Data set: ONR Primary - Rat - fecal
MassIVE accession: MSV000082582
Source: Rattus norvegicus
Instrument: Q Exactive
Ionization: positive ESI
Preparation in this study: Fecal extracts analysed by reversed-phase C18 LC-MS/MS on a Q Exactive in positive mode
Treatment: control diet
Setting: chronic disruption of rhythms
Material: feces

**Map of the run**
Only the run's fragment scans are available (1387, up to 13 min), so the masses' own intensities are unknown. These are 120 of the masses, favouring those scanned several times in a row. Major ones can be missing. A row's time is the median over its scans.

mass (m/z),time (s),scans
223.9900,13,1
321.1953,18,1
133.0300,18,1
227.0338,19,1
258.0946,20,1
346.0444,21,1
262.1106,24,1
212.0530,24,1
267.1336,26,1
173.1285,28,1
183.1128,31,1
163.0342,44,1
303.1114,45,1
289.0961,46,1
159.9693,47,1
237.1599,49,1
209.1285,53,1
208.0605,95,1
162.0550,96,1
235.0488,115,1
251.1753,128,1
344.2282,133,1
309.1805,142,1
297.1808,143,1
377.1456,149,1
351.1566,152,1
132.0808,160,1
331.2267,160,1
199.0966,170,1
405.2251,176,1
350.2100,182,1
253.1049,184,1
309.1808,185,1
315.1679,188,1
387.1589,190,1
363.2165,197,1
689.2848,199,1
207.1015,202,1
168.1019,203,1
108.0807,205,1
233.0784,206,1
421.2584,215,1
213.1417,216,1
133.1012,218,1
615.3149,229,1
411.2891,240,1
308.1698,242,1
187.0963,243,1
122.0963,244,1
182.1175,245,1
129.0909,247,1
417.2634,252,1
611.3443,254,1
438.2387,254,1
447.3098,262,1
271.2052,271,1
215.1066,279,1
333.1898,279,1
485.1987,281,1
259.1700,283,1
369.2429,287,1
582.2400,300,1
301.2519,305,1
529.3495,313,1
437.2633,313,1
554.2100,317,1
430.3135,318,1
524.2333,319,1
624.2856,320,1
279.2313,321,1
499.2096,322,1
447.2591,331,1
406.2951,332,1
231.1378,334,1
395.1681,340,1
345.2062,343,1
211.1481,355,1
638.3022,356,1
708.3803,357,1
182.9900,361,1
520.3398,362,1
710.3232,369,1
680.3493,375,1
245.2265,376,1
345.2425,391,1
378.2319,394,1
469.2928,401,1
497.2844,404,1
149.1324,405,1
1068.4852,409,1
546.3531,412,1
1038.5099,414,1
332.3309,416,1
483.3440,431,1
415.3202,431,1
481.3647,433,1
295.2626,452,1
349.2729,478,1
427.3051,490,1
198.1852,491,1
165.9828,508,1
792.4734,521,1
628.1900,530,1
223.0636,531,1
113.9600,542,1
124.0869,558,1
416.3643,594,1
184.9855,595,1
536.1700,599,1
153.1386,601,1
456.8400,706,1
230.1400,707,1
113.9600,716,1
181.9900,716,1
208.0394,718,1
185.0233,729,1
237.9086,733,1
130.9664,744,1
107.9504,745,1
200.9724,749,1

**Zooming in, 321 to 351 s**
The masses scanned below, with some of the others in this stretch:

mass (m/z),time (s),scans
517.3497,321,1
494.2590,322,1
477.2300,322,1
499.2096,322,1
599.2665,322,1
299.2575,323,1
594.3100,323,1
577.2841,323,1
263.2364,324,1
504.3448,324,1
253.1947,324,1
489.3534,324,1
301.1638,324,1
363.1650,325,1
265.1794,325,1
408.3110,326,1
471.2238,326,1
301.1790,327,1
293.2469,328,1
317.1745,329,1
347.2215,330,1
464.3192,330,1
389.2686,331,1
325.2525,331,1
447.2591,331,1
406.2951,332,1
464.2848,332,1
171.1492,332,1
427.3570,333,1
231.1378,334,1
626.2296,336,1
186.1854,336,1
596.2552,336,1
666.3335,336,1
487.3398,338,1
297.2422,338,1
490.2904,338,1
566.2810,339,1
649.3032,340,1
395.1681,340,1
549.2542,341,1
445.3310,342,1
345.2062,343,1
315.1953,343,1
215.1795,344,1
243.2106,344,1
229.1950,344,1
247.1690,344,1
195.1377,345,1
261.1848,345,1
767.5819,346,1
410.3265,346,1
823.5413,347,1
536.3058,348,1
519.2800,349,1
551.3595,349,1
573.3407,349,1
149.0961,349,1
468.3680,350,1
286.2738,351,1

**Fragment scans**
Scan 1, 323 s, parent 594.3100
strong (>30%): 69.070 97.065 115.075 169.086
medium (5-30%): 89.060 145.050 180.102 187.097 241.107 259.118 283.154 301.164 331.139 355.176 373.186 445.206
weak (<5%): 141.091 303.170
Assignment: C27H48NO13+; most likely C27H44O13 as [M+NH4]+. No structure assigned.
Annotated peaks: 445.206 = C21H33O10+ | 373.186 = C18H29O8+ | 355.176 = C18H27O7+ | 331.139 = C15H23O8+ | 301.164 = C15H25O6+ | 283.154 = C15H23O5+ | 259.118 = C12H19O6+ | 241.107 = C12H17O5+ | 187.097 = C9H15O4+ | 180.102 = C10H14NO2+ | 169.086 = C9H13O3+ | 145.050 = C6H9O4+ | 115.075 = C6H11O2+ | 97.065 = C6H9O+ | 89.060 = C4H9O2+ | 69.070 = C5H9+

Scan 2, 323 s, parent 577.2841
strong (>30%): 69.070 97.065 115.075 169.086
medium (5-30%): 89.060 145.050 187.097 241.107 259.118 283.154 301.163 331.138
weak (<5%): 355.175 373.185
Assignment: Elutes with scan 1, and together they fit one molecule, C27H44O13, as [M+NH4]+ there and [M+H]+ here. That would make the ion C27H45O13+.
Annotated peaks: 355.175 = C18H27O7+ | 331.138 = C15H23O8+ | 283.154 = C15H23O5+ | 259.118 = C12H19O6+ | 241.107 = C12H17O5+ | 187.097 = C9H15O4+ | 169.086 = C9H13O3+ | 145.050 = C6H9O4+ | 115.075 = C6H11O2+ | 97.065 = C6H9O+ | 89.060 = C4H9O2+ | 69.070 = C5H9+

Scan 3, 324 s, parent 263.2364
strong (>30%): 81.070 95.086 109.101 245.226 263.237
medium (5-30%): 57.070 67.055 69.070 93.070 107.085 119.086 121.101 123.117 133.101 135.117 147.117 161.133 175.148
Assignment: The ion is C18H31O+. Likely class: Fatty Acyls.
Annotated peaks: 263.237 = C18H31O+ (precursor) | 245.226 = C18H29+ | 175.148 = C13H19+ | 161.133 = C12H17+ | 147.117 = C11H15+ | 135.117 = C10H15+ | 133.101 = C10H13+ | 123.117 = C9H15+ | 121.101 = C9H13+ | 119.086 = C9H11+ | 109.101 = C8H13+ | 107.085 = C8H11+ | 95.086 = C7H11+ | 93.070 = C7H9+ | 81.070 = C6H9+ | 69.070 = C5H9+ | 67.055 = C5H7+ | 57.070 = C4H9+

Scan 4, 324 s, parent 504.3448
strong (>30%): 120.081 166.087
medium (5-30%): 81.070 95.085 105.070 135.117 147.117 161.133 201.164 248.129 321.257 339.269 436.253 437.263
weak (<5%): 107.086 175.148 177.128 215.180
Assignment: [M+H-2H2O]+ of C33H49NO5; best candidate, uncertain: Phe-DCA, CC(CCC(=O)NC(Cc1ccccc1)C(=O)O)C1CCC2C3CCC4CC(O)CCC4(C)C3CC(O)C12C.
Annotated peaks: 339.269 = C24H35O+ | 321.257 = C24H33+ | 248.129 = C14H18NO3+ | 215.180 = C16H23+ | 201.164 = C15H21+ | 177.128 = C12H17O+ | 166.087 = C9H12NO2+ | 161.133 = C12H17+ | 147.117 = C11H15+ | 135.117 = C10H15+ | 120.081 = C8H10N+ | 105.070 = C8H9+ | 95.085 = C7H11+ | 81.070 = C6H9+
Candidates, with the chance of each: Phe-DCA, CC(CCC(=O)NC(Cc1ccccc1)C(=O)O)C1CCC2C3CCC4CC(O)CCC4(C)C3CC(O)C12C as [M+H-2H2O]+ 54% | CC(CCC(=O)NC(Cc1ccccc1)C(=O)O)C1CCC2C3CC=C4CC(O)CCC4(C)C3CCC12C as [M+H-H2O]+ 11% | CC(CCC(=O)NC(Cc1ccccc1)C(=O)O)C1CCC2C3C(O)CC4CCCCC4(C)C3CC(O)C12C as [M+H-2H2O]+ (in silico) 3% | something else 32%

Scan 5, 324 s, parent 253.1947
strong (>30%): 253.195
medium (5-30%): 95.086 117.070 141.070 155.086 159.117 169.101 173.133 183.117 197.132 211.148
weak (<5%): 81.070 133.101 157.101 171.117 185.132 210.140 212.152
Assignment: The ion is C19H25+. Possibly formed in the source.
Annotated peaks: 253.195 = C19H25+ (precursor) | 211.148 = C16H19+ | 210.140 = C16H18+• | 197.132 = C15H17+ | 185.132 = C14H17+ | 183.117 = C14H15+ | 173.133 = C13H17+ | 171.117 = C13H15+ | 169.101 = C13H13+ | 159.117 = C12H15+ | 157.101 = C12H13+ | 155.086 = C12H11+ | 141.070 = C11H9+ | 133.101 = C10H13+ | 117.070 = C9H9+ | 95.086 = C7H11+ | 81.070 = C6H9+

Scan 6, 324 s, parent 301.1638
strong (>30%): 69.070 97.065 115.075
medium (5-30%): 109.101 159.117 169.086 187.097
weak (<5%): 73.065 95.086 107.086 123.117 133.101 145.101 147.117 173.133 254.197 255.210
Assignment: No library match. Formula candidates: C15H25O6+ 0.80. Under C15H25O6+: fragment formulas: 187.097 C9H15O4+, 173.133 C13H17+, 169.086 C9H13O3+, 159.117 C12H15+, 147.117 C11H15+, 133.101 C10H13+, 123.117 C9H15+, 115.075 C6H11O2+, 109.101 C8H13+, 97.065 C6H9O+, 69.070 C5H9+.

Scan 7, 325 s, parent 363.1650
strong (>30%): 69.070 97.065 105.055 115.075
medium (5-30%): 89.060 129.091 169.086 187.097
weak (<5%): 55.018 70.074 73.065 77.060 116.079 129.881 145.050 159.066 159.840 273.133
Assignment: C16H27O9+; most likely C16H26O9 as [M+H]+. No structure assigned.
Annotated peaks: 187.097 = C9H15O4+ | 169.086 = C9H13O3+ | 129.091 = C7H13O2+ | 115.075 = C6H11O2+ | 105.055 = C4H9O3+ | 97.065 = C6H9O+ | 89.060 = C4H9O2+ | 77.060 = C3H9O2+ | 69.070 = C5H9+

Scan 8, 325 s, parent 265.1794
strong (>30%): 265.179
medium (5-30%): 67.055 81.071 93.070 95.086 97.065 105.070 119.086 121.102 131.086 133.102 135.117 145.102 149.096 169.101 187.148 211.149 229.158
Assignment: The ion is C16H25O3+.
Annotated peaks: 265.179 = C16H25O3+ (precursor) | 229.158 = C16H21O+ | 211.149 = C16H19+ | 187.148 = C14H19+ | 169.101 = C13H13+ | 149.096 = C10H13O+ | 145.102 = C11H13+ | 135.117 = C10H15+ | 133.102 = C10H13+ | 131.086 = C10H11+ | 121.102 = C9H13+ | 119.086 = C9H11+ | 105.070 = C8H9+ | 97.065 = C6H9O+ | 95.086 = C7H11+ | 93.070 = C7H9+ | 81.071 = C6H9+ | 67.055 = C5H7+

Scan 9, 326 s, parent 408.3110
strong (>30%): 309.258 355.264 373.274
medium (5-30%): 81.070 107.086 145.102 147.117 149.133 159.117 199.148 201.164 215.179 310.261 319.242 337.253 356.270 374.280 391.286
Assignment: Formula C24H38O4, ion [M+NH4]+. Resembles 12-Ketolithocholic acid (CC(CCC(=O)O)C1CCC2C3CCC4CC(O)CCC4(C)C3CC(=O)C12C) but not peak for peak; possibly an isomer. Compound class: Steroids and steroid derivatives.
Annotated peaks: 391.286 = C24H39O4+ | 373.274 = C24H37O3+ | 355.264 = C24H35O2+ | 337.253 = C24H33O+ | 309.258 = C23H33+ | 107.086 = C8H11+

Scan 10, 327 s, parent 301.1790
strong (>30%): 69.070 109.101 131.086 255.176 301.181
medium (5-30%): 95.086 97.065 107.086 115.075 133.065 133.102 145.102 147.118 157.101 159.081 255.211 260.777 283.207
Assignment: C19H25O3+; most likely C19H24O3 as [M+H]+. No structure assigned.
Annotated peaks: 301.181 = C19H25O3+ (precursor) | 255.176 = C18H23O+ | 159.081 = C11H11O+ | 157.101 = C12H13+ | 147.118 = C11H15+ | 145.102 = C11H13+ | 133.102 = C10H13+ | 133.065 = C9H9O+ | 131.086 = C10H11+ | 115.075 = C6H11O2+ | 109.101 = C8H13+ | 107.086 = C8H11+ | 97.065 = C6H9O+ | 95.086 = C7H11+ | 69.070 = C5H9+
Candidates for C19H24O3 [M+H]+, with the chance of each: Angustanoic acid G, CC(=O)c1ccc2c(c1)CCC1C(C)(C(=O)O)CCCC21C 49% | something else 51%

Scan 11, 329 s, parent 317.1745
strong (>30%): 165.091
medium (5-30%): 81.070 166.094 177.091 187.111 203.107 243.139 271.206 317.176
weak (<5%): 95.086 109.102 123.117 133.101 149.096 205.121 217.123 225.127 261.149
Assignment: The ion is C19H25O4+. Likely class: Benzopyrans.
Annotated peaks: 317.176 = C19H25O4+ (precursor) | 243.139 = C16H19O2+ | 217.123 = C14H17O2+ | 203.107 = C13H15O2+ | 187.111 = C13H15O+ | 177.091 = C11H13O2+ | 165.091 = C10H13O2+ | 149.096 = C10H13O+ | 81.070 = C6H9+
Candidates for C19H24O4 [M+H]+, with the chance of each: CC(=CC=CC1(C)CCc2c(C)c(O)c(C)c(C)c2O1)C(=O)O (in silico) 14% | something else 86%

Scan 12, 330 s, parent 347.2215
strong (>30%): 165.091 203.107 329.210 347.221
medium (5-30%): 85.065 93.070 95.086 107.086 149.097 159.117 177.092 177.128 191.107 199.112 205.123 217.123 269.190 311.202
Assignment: C21H31O4+; most likely C21H30O4 as [M+H]+. No structure assigned.
Annotated peaks: 347.221 = C21H31O4+ (precursor) | 329.210 = C21H29O3+ | 311.202 = C21H27O2+ | 269.190 = C19H25O+ | 217.123 = C14H17O2+ | 205.123 = C13H17O2+ | 203.107 = C13H15O2+ | 199.112 = C14H15O+ | 191.107 = C12H15O2+ | 177.128 = C12H17O+ | 177.092 = C11H13O2+ | 165.091 = C10H13O2+ | 159.117 = C12H15+ | 149.097 = C10H13O+ | 107.086 = C8H11+ | 95.086 = C7H11+ | 93.070 = C7H9+ | 85.065 = C5H9O+
Candidates for C21H30O4 [M+H]+, with the chance of each: Cc1c(C)c2c(c(C)c1O)C=CC(C)(CCCC(C)CCC(=O)O)O2 (in silico) 13% | something else 87%

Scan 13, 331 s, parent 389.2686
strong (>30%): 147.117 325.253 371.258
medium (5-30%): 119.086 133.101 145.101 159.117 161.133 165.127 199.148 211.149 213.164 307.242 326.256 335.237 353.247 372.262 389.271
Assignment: The ion is C24H37O4+.
Annotated peaks: 389.271 = C24H37O4+ (precursor) | 371.258 = C24H35O3+ | 353.247 = C24H33O2+ | 335.237 = C24H31O+ | 325.253 = C23H33O+ | 307.242 = C23H31+ | 213.164 = C16H21+ | 211.149 = C16H19+ | 199.148 = C15H19+ | 165.127 = C11H17O+ | 161.133 = C12H17+ | 159.117 = C12H15+ | 147.117 = C11H15+ | 145.101 = C11H13+ | 133.101 = C10H13+ | 119.086 = C9H11+

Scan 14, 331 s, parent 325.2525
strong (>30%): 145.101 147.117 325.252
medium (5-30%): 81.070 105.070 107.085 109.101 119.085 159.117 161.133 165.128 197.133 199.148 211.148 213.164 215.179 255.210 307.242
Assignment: The ion is C23H33O+.
Annotated peaks: 325.252 = C23H33O+ (precursor) | 307.242 = C23H31+ | 255.210 = C19H27+ | 215.179 = C16H23+ | 213.164 = C16H21+ | 211.148 = C16H19+ | 199.148 = C15H19+ | 197.133 = C15H17+ | 165.128 = C11H17O+ | 161.133 = C12H17+ | 159.117 = C12H15+ | 147.117 = C11H15+ | 145.101 = C11H13+ | 119.085 = C9H11+ | 109.101 = C8H13+ | 107.085 = C8H11+ | 105.070 = C8H9+ | 81.070 = C6H9+

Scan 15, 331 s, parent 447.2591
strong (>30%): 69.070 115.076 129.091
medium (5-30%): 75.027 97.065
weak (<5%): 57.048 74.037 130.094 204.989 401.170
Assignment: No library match. Formula candidates: C22H39O9+ 0.64. If right, neutral C22H38O9, [M+H]+. Under C22H39O9+: fragments: 129.091 C7H13O2+, 115.076 C6H11O2+, 97.065 C6H9O+, 69.070 C5H9+.

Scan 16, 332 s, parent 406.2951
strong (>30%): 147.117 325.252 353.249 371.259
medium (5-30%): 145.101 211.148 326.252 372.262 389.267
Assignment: The ion is C24H40NO4+. Likely class: Steroids and steroid derivatives.
Annotated peaks: 371.259 = C24H35O3+ | 353.249 = C24H33O2+ | 325.252 = C23H33O+ | 211.148 = C16H19+ | 147.117 = C11H15+ | 145.101 = C11H13+

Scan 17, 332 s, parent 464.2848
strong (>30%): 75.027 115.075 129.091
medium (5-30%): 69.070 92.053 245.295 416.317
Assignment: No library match. Formula candidates: C26H42NO4S+ 0.17. Fragments with one fitting formula: 129.091 C7H13O2+, 115.075 C6H11O2+, 69.070 C5H9+.

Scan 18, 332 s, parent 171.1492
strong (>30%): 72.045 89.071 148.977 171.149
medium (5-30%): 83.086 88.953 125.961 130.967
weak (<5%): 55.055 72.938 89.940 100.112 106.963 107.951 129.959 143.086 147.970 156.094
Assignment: The ion is C9H19N2O+.
Annotated peaks: 171.149 = C9H19N2O+ (precursor) | 89.071 = C3H9N2O+ | 83.086 = C6H11+ | 72.045 = C3H6NO+
Candidates for C9H18N2O [M+H]+, with the chance of each: 3-Cyclohexyl-1,1-dimethylurea, CN(C)C(=O)NC1CCCCC1 38% | something else 62%

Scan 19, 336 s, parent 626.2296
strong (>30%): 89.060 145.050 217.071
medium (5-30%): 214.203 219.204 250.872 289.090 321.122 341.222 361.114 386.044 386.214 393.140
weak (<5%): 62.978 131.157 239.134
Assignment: C25H40NO17+; most likely C25H36O17 as [M+NH4]+. No structure assigned. Likely class: Carboxylic acids and derivatives.
Annotated peaks: 393.140 = C16H25O11+ | 361.114 = C15H21O10+ | 217.071 = C9H13O6+ | 145.050 = C6H9O4+ | 89.060 = C4H9O2+
Candidates for C25H36O17 [M+NH4]+, with the chance of each: COC(=O)C(C)OC(=O)C(C)OC(=O)C(C)OC(=O)C(C)OC(=O)C(C)OC(=O)C(C)OC(=O)C(C)OC(=O)C(C)O (in silico) 19% | something else 81%

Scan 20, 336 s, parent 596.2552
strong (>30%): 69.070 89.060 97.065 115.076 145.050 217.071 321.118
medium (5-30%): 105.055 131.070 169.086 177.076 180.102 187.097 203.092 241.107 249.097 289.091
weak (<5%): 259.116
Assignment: Formula only (level 4): C25H38O15, [M+NH4]+.
Annotated peaks: 321.118 = C13H21O9+ | 289.091 = C12H17O8+ | 249.097 = C10H17O7+ | 241.107 = C12H17O5+ | 217.071 = C9H13O6+ | 203.092 = C9H15O5+ | 187.097 = C9H15O4+ | 180.102 = C10H14NO2+ | 177.076 = C7H13O5+ | 169.086 = C9H13O3+ | 145.050 = C6H9O4+ | 131.070 = C6H11O3+ | 115.076 = C6H11O2+ | 105.055 = C4H9O3+ | 97.065 = C6H9O+ | 89.060 = C4H9O2+ | 69.070 = C5H9+

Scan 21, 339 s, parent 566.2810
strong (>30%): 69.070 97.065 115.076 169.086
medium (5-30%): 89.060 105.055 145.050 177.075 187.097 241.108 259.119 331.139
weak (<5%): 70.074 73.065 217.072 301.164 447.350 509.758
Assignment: C25H44NO13+; most likely C25H40O13 as [M+NH4]+. No structure assigned. Likely class: Carboxylic acids and derivatives.
Annotated peaks: 331.139 = C15H23O8+ | 259.119 = C12H19O6+ | 241.108 = C12H17O5+ | 217.072 = C9H13O6+ | 187.097 = C9H15O4+ | 177.075 = C7H13O5+ | 169.086 = C9H13O3+ | 145.050 = C6H9O4+ | 115.076 = C6H11O2+ | 105.055 = C4H9O3+ | 97.065 = C6H9O+ | 89.060 = C4H9O2+ | 69.070 = C5H9+

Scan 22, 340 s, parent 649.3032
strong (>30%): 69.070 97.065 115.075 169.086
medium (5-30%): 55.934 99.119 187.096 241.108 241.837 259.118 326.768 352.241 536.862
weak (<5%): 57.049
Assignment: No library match. Formula candidates: C28H50NaO15+ 0.27; C30H49O15+ 0.13; C37H45O10+ 0.08. Fragments with one fitting formula: 115.075 C6H11O2+, 97.065 C6H9O+, 69.070 C5H9+.

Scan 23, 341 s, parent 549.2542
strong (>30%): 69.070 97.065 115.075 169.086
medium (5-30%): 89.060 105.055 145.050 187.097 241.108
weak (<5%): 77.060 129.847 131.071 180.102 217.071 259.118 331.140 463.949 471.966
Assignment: Appears at about the same time as scan 21, and the two masses fit one molecule, C25H40O13, as [M+NH4]+ there and [M+H]+ here. The ion is then C25H41O13+.
Annotated peaks: 331.140 = C15H23O8+ | 259.118 = C12H19O6+ | 241.108 = C12H17O5+ | 217.071 = C9H13O6+ | 187.097 = C9H15O4+ | 169.086 = C9H13O3+ | 145.050 = C6H9O4+ | 115.075 = C6H11O2+ | 105.055 = C4H9O3+ | 97.065 = C6H9O+ | 89.060 = C4H9O2+ | 69.070 = C5H9+

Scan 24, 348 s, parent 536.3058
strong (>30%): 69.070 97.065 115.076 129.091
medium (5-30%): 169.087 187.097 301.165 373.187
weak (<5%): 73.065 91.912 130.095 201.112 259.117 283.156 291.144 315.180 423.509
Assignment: C25H46NO11+; most likely C25H42O11 as [M+NH4]+. No structure assigned.
Annotated peaks: 373.187 = C18H29O8+ | 301.165 = C15H25O6+ | 187.097 = C9H15O4+ | 169.087 = C9H13O3+ | 129.091 = C7H13O2+ | 115.076 = C6H11O2+ | 97.065 = C6H9O+ | 69.070 = C5H9+

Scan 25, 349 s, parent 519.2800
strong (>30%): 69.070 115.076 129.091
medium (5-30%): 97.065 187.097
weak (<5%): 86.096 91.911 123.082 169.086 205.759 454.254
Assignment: Appears at about the same time as scan 24, and together they fit one molecule, C25H42O11, as [M+NH4]+ there and [M+H]+ here. That would make the ion C25H43O11+.
Annotated peaks: 187.097 = C9H15O4+ | 129.091 = C7H13O2+ | 115.076 = C6H11O2+ | 97.065 = C6H9O+ | 69.070 = C5H9+

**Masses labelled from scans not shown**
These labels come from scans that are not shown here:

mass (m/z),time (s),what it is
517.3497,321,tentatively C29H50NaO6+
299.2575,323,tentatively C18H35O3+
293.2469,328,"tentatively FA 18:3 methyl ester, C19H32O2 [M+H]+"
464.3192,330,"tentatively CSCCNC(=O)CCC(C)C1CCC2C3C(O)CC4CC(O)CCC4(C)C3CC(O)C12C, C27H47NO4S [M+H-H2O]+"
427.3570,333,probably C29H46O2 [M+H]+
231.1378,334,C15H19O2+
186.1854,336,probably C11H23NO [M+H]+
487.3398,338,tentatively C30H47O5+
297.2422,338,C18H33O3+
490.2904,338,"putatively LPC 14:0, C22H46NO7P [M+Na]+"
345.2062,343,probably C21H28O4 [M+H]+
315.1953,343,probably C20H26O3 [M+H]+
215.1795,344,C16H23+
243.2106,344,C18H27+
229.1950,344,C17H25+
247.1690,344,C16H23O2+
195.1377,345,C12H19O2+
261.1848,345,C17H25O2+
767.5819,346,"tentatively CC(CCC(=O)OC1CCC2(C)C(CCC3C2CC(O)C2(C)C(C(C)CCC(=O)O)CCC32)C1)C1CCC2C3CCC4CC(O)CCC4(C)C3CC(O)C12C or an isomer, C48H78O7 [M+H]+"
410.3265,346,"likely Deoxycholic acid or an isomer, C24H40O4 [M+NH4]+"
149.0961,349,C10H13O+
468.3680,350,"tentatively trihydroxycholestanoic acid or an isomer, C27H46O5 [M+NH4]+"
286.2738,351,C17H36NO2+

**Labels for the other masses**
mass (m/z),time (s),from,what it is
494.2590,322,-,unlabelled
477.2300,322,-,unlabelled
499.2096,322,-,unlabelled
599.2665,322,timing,probably [M+Na]+ of the molecule that gives 594.3100 (C27H44O13)
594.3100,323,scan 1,probably C27H44O13 [M+NH4]+
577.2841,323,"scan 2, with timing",probably [M+H]+ of the molecule that gives 594.3100 (C27H44O13)
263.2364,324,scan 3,C18H31O+
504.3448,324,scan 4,"tentatively Phe-DCA, C33H49NO5 [M+H-2H2O]+"
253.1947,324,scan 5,C19H25+
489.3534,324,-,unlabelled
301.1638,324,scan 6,unlabelled
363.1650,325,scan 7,probably C16H26O9 [M+H]+
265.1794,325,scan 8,C16H25O3+
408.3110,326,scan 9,"tentatively 12-Ketolithocholic acid or an isomer, C24H38O4 [M+NH4]+"
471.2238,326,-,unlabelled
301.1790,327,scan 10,probably C19H24O3 [M+H]+
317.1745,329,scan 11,C19H25O4+
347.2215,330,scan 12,probably C21H30O4 [M+H]+
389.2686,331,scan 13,C24H37O4+
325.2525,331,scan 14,C23H33O+
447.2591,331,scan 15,unlabelled
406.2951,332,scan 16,C24H40NO4+
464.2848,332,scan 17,unlabelled
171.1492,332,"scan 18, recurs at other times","C9H19N2O+ (perhaps background, or a peak's tail)"
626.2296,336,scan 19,probably C25H36O17 [M+NH4]+
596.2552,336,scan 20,probably C25H38O15 [M+NH4]+
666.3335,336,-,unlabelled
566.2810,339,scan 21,probably C25H40O13 [M+NH4]+
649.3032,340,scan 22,unlabelled
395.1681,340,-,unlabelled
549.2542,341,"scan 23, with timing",probably [M+H]+ of the molecule that gives 566.2810 (C25H40O13)
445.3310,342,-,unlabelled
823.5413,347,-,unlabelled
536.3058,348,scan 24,probably C25H42O11 [M+NH4]+
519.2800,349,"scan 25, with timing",probably [M+H]+ of the molecule that gives 536.3058 (C25H42O11)
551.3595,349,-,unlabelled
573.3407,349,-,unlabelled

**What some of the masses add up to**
- At 323 s, 3 masses probably come from one molecule, C27H44O13: 594.3100 [M+NH4]+, 577.2841 [M+H]+ and 599.2665 [M+Na]+.
- At 339 s, 2 masses probably come from one molecule, C25H40O13: 566.2810 [M+NH4]+ and 549.2542 [M+H]+.
- At 348 s, 2 masses probably come from one molecule, C25H42O11: 536.3058 [M+NH4]+ and 519.2800 [M+H]+.